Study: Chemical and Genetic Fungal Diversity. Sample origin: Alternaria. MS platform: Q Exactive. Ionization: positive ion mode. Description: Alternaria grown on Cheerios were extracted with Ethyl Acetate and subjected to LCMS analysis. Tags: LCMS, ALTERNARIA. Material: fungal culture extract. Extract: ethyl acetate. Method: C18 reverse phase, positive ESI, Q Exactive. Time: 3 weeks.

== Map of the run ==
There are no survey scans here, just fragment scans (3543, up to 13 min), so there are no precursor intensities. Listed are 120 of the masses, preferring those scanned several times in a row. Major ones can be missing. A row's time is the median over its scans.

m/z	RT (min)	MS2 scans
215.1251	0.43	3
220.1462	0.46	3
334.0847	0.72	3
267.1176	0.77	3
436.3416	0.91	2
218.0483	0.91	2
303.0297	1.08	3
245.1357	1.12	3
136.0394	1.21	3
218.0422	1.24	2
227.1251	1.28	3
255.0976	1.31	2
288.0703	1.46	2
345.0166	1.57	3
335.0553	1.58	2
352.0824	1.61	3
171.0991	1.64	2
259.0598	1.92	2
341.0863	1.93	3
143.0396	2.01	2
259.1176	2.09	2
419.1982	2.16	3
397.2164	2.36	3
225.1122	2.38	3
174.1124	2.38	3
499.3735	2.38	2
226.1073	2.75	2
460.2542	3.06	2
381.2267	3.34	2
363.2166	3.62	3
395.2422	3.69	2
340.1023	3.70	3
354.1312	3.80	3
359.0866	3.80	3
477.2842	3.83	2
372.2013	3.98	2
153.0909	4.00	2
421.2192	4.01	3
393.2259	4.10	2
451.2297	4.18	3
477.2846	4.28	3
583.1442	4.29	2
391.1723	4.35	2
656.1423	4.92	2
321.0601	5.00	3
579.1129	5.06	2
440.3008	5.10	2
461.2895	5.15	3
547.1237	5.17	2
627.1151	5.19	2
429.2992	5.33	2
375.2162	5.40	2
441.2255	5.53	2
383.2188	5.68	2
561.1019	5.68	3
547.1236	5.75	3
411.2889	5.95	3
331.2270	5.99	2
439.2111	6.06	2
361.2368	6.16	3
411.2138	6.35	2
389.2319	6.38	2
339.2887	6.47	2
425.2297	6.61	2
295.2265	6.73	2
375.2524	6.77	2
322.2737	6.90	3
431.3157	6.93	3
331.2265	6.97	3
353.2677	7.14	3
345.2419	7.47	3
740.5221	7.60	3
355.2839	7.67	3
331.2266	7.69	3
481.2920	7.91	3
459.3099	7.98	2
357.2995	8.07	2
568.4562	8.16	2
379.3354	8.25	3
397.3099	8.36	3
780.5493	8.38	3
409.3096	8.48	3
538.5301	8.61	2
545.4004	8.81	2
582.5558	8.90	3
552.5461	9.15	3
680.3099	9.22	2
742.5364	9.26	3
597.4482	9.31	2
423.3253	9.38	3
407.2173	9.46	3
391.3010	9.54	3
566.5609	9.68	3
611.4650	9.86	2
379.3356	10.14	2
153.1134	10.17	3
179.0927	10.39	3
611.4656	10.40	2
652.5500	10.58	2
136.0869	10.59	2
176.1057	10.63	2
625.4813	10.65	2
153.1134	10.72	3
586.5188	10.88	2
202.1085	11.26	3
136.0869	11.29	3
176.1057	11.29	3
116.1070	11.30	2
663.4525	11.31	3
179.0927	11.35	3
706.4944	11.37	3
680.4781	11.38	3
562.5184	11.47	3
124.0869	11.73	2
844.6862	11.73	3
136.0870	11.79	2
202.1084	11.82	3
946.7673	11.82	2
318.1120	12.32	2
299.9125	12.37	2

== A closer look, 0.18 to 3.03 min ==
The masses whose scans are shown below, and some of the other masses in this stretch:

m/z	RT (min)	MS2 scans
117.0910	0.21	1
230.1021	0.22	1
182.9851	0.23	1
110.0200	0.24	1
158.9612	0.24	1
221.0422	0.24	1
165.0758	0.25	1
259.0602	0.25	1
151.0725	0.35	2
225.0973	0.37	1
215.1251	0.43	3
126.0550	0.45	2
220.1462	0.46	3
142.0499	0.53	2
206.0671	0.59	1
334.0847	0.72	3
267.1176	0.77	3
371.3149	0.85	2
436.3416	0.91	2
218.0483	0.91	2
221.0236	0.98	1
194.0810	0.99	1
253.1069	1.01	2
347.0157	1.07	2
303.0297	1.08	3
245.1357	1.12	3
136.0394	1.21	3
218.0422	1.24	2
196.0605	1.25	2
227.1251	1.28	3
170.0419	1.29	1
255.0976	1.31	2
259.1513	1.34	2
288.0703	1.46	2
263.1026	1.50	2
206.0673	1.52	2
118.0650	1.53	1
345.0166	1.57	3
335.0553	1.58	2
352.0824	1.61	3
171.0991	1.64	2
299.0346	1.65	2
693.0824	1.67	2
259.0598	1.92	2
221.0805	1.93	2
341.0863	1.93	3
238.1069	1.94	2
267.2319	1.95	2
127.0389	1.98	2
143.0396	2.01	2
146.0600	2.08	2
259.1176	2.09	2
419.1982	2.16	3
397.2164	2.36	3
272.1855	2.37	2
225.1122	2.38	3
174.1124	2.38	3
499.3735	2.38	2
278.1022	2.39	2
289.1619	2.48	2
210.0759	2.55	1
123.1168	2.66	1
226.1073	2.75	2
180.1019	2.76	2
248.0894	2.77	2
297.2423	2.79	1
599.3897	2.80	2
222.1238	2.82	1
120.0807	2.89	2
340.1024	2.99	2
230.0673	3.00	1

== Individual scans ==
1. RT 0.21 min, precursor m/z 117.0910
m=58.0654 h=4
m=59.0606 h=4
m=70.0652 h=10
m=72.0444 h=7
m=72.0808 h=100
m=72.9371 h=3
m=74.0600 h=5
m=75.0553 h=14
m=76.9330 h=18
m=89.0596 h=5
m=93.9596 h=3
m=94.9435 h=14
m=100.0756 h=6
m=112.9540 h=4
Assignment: C6H13O2+; most likely C6H12O2 as [M+H]+. No structure assigned. Some main peaks are unassigned, so the spectrum may be mixed.

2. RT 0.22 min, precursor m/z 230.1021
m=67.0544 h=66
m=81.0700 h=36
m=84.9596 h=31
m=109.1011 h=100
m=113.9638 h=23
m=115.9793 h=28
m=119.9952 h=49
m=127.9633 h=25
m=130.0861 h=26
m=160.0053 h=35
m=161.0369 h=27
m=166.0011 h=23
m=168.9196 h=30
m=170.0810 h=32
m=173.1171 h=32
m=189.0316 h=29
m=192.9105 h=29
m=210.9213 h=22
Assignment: Ion formula C10H16NO5+; adduct and structure open. This scan alone may not settle the call. Some main peaks are unassigned, so the spectrum may be mixed.

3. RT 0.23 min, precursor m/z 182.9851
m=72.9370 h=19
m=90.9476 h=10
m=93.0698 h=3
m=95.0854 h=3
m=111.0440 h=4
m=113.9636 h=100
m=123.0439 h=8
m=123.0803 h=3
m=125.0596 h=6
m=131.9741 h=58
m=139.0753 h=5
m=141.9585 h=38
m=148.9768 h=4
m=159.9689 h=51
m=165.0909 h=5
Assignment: Reads as inorganic or metal-containing ion.

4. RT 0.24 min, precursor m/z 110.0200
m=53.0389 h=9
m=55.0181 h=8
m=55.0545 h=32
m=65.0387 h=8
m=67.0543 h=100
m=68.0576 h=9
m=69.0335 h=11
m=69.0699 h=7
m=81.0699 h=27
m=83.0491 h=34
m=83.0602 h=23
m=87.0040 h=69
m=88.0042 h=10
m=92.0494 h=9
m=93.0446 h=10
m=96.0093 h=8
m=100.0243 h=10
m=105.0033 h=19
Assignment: Fragments with one fitting formula: 65.0387 C5H5+, 55.0181 C3H3O+.

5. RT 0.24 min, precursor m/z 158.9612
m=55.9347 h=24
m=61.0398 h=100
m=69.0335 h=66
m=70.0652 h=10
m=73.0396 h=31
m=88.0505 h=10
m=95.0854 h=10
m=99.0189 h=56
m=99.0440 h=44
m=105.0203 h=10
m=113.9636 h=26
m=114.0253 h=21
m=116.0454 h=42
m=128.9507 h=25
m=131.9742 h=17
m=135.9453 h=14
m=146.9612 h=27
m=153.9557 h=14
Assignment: Likely iron adduct ion: FeC3H5NO3+. This scan alone may not settle the call.

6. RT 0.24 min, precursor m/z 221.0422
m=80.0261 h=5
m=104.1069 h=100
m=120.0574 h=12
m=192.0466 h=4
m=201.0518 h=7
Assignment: Ion formula C6H14KO6+; adduct and structure open. Another ion of the same compound would help confirm this. Some main peaks are unassigned, so the spectrum may be mixed.

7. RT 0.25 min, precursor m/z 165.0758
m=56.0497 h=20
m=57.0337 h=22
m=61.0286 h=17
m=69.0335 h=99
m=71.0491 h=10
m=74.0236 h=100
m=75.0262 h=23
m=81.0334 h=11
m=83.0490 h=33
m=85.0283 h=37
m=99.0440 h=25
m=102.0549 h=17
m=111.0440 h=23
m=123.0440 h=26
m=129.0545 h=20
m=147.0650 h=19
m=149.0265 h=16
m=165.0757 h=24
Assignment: Ion formula C6H13O5+; adduct and structure open.
Chance of each structure:
9% Mannitol, OCC(O)C(O)C(O)C(O)CO as [M+H-H2O]+
9% 1,5-anhydro-glucitol, OCC1OCC(O)C(O)C1O as [M+H]+
7% 2-[(1R)-1,2-dihydroxyethyl]oxolane-3,4-diol, OCC(O)C1OCC(O)C1O as [M+H]+
5% 3,4,5-trihydroxy-2-(hydroxymethyl)pentanal, O=CC(CO)C(O)C(O)CO as [M+H]+
70% something else
Annotated peaks:
m/z 165.0757 C6H13O5+ (precursor)
m/z 147.0650 C6H11O4+ (loss of H2O)
m/z 129.0545 C6H9O3+ (loss of 2 H2O)
m/z 111.0440 C6H7O2+ (loss of 3 H2O)
m/z 99.0440 C5H7O2+
m/z 85.0283 C4H5O2+
m/z 83.0490 C5H7O+
m/z 81.0334 C5H5O+
m/z 71.0491 C4H7O+ (loss of C2H6O4)
m/z 69.0335 C4H5O+
m/z 61.0286 C2H5O2+
m/z 57.0337 C3H5O+

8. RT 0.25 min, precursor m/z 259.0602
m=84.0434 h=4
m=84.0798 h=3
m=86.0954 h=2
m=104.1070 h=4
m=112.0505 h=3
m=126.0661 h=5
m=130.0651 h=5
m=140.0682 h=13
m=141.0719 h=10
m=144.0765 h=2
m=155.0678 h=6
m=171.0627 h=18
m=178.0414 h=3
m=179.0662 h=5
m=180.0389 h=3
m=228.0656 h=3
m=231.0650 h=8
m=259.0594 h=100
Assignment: Precursor loses CO to 231.0650. Fragments with one fitting formula: 144.0765 C5H10N3O2+, 126.0661 C5H8N3O+, 112.0505 C4H6N3O+, 104.1070 C5H14NO+. Possible markers: 104.1070 (choline).

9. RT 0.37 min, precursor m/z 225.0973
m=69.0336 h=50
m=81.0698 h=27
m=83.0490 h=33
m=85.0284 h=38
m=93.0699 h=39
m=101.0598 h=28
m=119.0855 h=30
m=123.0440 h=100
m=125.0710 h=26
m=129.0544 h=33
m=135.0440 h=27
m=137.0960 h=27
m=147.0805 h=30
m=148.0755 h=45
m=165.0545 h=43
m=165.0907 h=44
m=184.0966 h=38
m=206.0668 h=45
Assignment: C8H17O7+; most likely C8H16O7 as [M+H]+. No structure assigned. This scan alone may not settle the call.
Annotated peaks:
m/z 135.0440 C8H7O2+
m/z 129.0544 C6H9O3+
m/z 123.0440 C7H7O2+
m/z 101.0598 C5H9O2+
m/z 93.0699 C7H9+
m/z 85.0284 C4H5O2+
m/z 83.0490 C5H7O+
m/z 81.0698 C6H9+
m/z 69.0336 C4H5O+

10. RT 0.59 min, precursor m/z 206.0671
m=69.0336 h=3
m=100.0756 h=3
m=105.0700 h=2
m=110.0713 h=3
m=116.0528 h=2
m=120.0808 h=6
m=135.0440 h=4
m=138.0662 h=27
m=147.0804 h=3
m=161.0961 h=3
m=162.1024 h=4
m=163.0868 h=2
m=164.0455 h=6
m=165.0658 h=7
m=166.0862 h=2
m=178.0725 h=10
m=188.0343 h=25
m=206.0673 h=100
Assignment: Precursor loses CO to 178.0725. Fragments with one fitting formula: 138.0662 C6H8N3O+, 110.0713 C5H8N3+, 100.0756 C5H10NO+, 69.0336 C4H5O+.

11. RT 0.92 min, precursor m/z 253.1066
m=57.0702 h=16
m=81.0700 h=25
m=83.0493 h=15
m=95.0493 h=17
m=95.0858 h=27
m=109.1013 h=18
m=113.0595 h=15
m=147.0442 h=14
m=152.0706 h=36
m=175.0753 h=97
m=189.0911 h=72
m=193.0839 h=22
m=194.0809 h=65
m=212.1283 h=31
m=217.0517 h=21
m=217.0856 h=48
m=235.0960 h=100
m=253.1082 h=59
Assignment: C13H17O5+ fits the precursor's mass; [M+H]+ of C13H16O5. Structure not assigned.
Annotated peaks:
m/z 253.1082 C13H17O5+ (precursor)
m/z 235.0960 C13H15O4+ (loss of H2O)
m/z 217.0856 C13H13O3+ (loss of 2 H2O)
m/z 189.0911 C12H13O2+ (loss of CH2O2 + H2O)
m/z 175.0753 C11H11O2+ (loss of C2H6O3)
m/z 147.0442 C9H7O2+
m/z 113.0595 C6H9O2+
m/z 109.1013 C8H13+
m/z 95.0858 C7H11+
m/z 95.0493 C6H7O+
m/z 83.0493 C5H7O+
m/z 81.0700 C6H9+
m/z 57.0702 C4H9+

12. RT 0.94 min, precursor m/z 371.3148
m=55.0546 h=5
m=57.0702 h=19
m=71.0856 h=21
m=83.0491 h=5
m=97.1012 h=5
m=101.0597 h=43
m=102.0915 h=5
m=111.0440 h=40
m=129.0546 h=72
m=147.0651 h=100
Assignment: C22H42O4, seen as [M+H]+. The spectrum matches Di(2-ethylhexyl) adipate, CCCCC(CC)COC(=O)CCCCC(=O)OCC(CC)CCCC (MSI level 2). Class: Fatty Acyls.
Annotated peaks:
m/z 147.0651 C6H11O4+
m/z 129.0546 C6H9O3+
m/z 111.0440 C6H7O2+
m/z 101.0597 C5H9O2+
m/z 71.0856 C5H11+
m/z 57.0702 C4H9+ (piece *CCCC)
m/z 55.0546 C4H7+

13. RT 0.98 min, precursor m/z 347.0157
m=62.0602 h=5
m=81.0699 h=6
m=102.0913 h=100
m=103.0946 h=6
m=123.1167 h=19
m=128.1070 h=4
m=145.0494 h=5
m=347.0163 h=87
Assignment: Fragments with one fitting formula: 123.1167 C9H15+, 102.0913 C5H12NO+, 81.0699 C6H9+, 62.0602 C2H8NO+.

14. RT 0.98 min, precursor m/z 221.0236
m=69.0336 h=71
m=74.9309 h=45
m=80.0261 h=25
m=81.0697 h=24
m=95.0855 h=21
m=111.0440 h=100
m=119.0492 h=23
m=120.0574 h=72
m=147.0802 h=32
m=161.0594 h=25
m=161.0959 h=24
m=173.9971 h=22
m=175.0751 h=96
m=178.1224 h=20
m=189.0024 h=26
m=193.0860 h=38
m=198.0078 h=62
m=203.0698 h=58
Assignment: Fragments with one fitting formula: 69.0336 C4H5O+.

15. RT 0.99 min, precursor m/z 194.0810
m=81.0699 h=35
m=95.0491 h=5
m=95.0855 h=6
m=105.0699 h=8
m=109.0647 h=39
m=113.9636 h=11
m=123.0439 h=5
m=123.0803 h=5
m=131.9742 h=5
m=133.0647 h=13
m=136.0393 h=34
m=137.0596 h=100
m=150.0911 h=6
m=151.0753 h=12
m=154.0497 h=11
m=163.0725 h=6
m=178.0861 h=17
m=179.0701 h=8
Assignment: Ion formula C10H12NO3+; adduct and structure open.
Annotated peaks:
m/z 154.0497 C7H8NO3+ (loss of C3H4)
m/z 151.0753 C9H11O2+ (loss of HNCO)
m/z 150.0911 C9H12NO+ (loss of CO2)
m/z 137.0596 C8H9O2+ (loss of C2H3NO)
m/z 136.0393 C7H6NO2+ (loss of C3H6O)
m/z 133.0647 C9H9O+ (loss of CH3NO2)
m/z 123.0803 C8H11O+ (loss of C2HNO2)
m/z 123.0439 C7H7O2+ (loss of C3H5NO)
m/z 109.0647 C7H9O+ (loss of C3H3NO2)
m/z 105.0699 C8H9+ (loss of C2H3NO3)
m/z 95.0855 C7H11+ (loss of C3HNO3)
m/z 95.0491 C6H7O+ (loss of C4H5NO2)
m/z 81.0699 C6H9+

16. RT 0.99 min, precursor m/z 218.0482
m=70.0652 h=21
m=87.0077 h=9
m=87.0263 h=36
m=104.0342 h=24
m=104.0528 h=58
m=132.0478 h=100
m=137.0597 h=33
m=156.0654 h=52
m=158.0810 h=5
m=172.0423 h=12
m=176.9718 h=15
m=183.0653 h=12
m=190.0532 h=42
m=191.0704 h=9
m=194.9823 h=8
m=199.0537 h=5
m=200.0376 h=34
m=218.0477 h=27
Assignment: Best ion formula, uncertain: C8H12NO4S+.
Annotated peaks:
m/z 218.0477 C8H12NO4S+ (precursor)
m/z 200.0376 C8H10NO3S+ (loss of H2O)
m/z 190.0532 C7H12NO3S+ (loss of CO)
m/z 172.0423 C7H10NO2S+ (loss of CH2O2)
m/z 158.0810 C7H12NO3+ (loss of COS)
m/z 156.0654 C7H10NO3+ (loss of CH2OS)
m/z 137.0597 C8H9O2+ (loss of H3NO2S)
m/z 132.0478 C5H10NOS+ (loss of C3H2O3)
m/z 104.0528 C4H10NS+
m/z 104.0342 C3H6NO3+
m/z 87.0263 C4H7S+
m/z 87.0077 C3H3O3+
m/z 70.0652 C4H8N+

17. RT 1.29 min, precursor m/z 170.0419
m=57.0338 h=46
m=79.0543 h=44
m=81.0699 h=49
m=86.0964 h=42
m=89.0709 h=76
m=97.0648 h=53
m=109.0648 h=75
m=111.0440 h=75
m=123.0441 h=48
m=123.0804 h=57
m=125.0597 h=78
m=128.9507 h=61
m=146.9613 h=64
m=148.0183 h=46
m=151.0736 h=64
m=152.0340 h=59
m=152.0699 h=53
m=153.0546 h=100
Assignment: Fragments with one fitting formula: 57.0338 C3H5O+.

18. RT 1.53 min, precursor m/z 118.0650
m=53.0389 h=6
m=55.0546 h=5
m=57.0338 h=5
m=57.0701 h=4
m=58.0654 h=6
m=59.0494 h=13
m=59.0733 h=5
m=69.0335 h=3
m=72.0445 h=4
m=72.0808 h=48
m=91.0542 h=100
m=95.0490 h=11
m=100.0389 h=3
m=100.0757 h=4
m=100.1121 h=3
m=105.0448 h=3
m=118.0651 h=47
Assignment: Best ion formula, uncertain: C8H8N+. Likely class: Benzene and substituted derivatives.
Annotated peaks:
m/z 118.0651 C8H8N+ (precursor)
m/z 91.0542 C7H7+ (loss of HCN)
m/z 53.0389 C4H5+ (loss of C4H3N)

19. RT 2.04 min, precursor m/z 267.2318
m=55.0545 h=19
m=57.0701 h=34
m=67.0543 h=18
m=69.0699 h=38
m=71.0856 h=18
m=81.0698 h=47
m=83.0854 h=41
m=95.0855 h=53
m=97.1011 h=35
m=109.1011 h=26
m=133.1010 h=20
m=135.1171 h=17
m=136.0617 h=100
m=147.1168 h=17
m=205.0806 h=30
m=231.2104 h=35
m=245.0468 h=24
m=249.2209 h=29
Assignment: Ion formula C17H31O2+; adduct and structure open.
Annotated peaks:
m/z 249.2209 C17H29O+ (loss of H2O)
m/z 231.2104 C17H27+ (loss of 2 H2O)
m/z 135.1171 C10H15+
m/z 133.1010 C10H13+
m/z 109.1011 C8H13+
m/z 97.1011 C7H13+
m/z 95.0855 C7H11+
m/z 83.0854 C6H11+
m/z 81.0698 C6H9+
m/z 71.0856 C5H11+
m/z 69.0699 C5H9+
m/z 67.0543 C5H7+
m/z 57.0701 C4H9+
m/z 55.0545 C4H7+

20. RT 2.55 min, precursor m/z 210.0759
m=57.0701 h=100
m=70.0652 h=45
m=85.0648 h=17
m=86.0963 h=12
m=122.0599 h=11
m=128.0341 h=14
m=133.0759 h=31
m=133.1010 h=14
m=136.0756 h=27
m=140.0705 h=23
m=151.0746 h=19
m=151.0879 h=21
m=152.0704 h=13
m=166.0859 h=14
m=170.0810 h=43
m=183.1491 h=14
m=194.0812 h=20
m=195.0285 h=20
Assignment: Best ion formula, uncertain: C10H12NO4+.
Annotated peaks:
m/z 166.0859 C9H12NO2+ (loss of CO2)
m/z 152.0704 C8H10NO2+ (loss of C2H2O2)
m/z 151.0746 C9H11O2+ (loss of CHNO2)
m/z 140.0705 C7H10NO2+ (loss of C3H2O2)
m/z 136.0756 C8H10NO+ (loss of C2H2O3)
m/z 128.0341 C5H6NO3+ (loss of C5H6O)
m/z 122.0599 C7H8NO+ (loss of C3H4O3)
m/z 85.0648 C5H9O+
m/z 70.0652 C4H8N+
m/z 57.0701 C4H9+

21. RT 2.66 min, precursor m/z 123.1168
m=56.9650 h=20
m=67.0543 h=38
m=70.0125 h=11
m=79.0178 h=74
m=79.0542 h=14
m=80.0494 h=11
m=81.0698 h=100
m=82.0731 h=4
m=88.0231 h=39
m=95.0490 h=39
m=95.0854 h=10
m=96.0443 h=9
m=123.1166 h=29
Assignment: Ion formula C9H15+; adduct and structure open.

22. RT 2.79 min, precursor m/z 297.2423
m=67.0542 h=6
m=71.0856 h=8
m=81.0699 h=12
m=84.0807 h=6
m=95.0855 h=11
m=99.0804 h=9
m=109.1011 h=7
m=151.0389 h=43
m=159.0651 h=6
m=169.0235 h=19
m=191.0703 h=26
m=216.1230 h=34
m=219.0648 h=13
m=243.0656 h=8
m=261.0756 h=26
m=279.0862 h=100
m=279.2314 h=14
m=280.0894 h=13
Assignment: Ion formula C18H33O3+; adduct and structure open. Some main peaks are unassigned, so the spectrum may be mixed.

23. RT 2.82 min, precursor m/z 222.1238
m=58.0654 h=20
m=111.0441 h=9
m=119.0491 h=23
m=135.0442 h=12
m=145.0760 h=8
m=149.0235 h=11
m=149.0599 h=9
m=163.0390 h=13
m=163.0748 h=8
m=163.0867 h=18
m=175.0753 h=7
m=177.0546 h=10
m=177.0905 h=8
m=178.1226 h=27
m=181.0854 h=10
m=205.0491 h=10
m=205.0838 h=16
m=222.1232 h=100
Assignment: Fragments with one fitting formula: 145.0760 C9H9N2+, 111.0441 C6H7O2+, 58.0654 C3H8N+. Tentative formulas, best first: C11H16N3O2+ 0.31.

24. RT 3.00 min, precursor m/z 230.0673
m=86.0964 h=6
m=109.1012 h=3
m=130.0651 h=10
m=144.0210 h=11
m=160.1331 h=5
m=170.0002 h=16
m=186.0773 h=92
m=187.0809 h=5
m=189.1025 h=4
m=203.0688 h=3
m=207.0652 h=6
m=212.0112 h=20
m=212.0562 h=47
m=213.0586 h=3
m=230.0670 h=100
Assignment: Best ion formula, uncertain: C10H8N5O2+.
Chance of each structure for C10H7N5O2 [M+H]+:
38% Fusatinic acid, O=C(O)c1ccn(-c2ncnc3nc[nH]c23)c1
62% something else
Annotated peaks:
m/z 230.0670 C10H8N5O2+ (precursor)
m/z 212.0562 C10H6N5O+ (loss of H2O)
m/z 186.0773 C9H8N5+ (loss of CO2)

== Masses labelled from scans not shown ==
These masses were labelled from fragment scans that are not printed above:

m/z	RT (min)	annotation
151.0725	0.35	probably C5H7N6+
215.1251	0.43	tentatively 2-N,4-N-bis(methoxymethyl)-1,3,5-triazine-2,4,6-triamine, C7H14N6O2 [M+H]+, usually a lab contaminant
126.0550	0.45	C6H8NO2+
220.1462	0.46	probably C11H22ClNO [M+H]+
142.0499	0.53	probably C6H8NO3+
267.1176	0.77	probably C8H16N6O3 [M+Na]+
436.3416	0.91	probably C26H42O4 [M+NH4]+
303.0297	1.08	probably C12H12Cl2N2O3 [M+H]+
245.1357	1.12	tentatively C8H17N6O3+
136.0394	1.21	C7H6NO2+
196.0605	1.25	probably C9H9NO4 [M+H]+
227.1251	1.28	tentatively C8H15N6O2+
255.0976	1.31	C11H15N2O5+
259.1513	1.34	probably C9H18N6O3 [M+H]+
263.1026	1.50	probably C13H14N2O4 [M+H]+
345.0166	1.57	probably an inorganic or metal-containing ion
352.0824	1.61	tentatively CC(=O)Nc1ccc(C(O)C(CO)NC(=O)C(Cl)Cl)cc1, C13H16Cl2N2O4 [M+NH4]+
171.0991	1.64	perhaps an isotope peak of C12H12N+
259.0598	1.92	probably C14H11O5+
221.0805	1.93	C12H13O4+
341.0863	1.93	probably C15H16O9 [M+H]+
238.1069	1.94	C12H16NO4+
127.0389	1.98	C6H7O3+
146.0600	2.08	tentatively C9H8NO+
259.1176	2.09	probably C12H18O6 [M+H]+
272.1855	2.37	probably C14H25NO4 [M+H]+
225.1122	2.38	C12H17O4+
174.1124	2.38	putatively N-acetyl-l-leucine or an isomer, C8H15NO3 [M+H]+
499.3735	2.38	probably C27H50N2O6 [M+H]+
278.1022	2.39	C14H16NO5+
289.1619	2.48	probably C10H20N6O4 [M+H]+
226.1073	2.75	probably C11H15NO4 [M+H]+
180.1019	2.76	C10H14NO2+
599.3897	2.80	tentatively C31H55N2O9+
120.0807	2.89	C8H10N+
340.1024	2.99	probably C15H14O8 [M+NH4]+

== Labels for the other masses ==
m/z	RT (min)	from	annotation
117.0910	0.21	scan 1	probably C6H12O2 [M+H]+ (the spectrum may be mixed)
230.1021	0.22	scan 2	probably C10H16NO5+ (the spectrum may be mixed)
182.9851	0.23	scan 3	probably an inorganic or metal-containing ion
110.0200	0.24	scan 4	unassigned
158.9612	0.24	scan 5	probably an iron adduct ion
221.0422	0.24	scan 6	probably C6H14KO6+ (the spectrum may be mixed)
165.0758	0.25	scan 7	C6H13O5+
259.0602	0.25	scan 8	unassigned
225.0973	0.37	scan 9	probably C8H16O7 [M+H]+
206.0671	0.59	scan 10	unassigned
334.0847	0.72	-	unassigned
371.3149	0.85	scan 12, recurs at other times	putatively Di(2-ethylhexyl) adipate, C22H42O4 [M+H]+, usually a lab contaminant (perhaps background, or a peak's tail)
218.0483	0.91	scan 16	tentatively C8H12NO4S+
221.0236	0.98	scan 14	unassigned
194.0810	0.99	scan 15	C10H12NO3+
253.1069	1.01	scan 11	probably C13H16O5 [M+H]+
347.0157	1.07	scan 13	unassigned
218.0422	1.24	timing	probably [M+Na]+ of the molecule that gives 196.0605 (C9H9NO4)
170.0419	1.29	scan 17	unassigned
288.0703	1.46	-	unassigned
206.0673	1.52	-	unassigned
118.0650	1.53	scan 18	tentatively C8H8N+
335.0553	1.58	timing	probably [M+H]+ of the molecule that gives 352.0824 (tentatively CC(=O)Nc1ccc(C(O)C(CO)NC(=O)C(Cl)Cl)cc1)
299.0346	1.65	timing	probably [M+H-2H2O]+ of the molecule that gives 352.0824 (tentatively CC(=O)Nc1ccc(C(O)C(CO)NC(=O)C(Cl)Cl)cc1)
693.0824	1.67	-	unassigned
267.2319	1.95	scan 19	C17H31O2+
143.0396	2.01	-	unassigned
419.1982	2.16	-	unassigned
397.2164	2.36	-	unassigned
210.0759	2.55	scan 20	tentatively C10H12NO4+
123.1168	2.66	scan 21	probably C9H15+
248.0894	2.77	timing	probably [M+Na]+ of the molecule that gives 226.1073 (C11H15NO4)
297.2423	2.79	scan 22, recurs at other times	probably C18H33O3+ (the spectrum may be mixed) (perhaps background, or a peak's tail)
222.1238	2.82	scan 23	unassigned
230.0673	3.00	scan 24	tentatively C10H8N5O2+

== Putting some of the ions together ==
- At 1.25 min, 2 masses probably come from one molecule, C9H9NO4: 196.0605 [M+H]+ and 218.0422 [M+Na]+.
- At 1.61 min, 3 masses probably come from one molecule, tentatively CC(=O)Nc1ccc(C(O)C(CO)NC(=O)C(Cl)Cl)cc1 (C13H16Cl2N2O4): 352.0824 [M+NH4]+, 335.0553 [M+H]+ and 299.0346 [M+H-2H2O]+.
- At 2.75 min, 2 masses probably come from one molecule, C11H15NO4: 226.1073 [M+H]+ and 248.0894 [M+Na]+.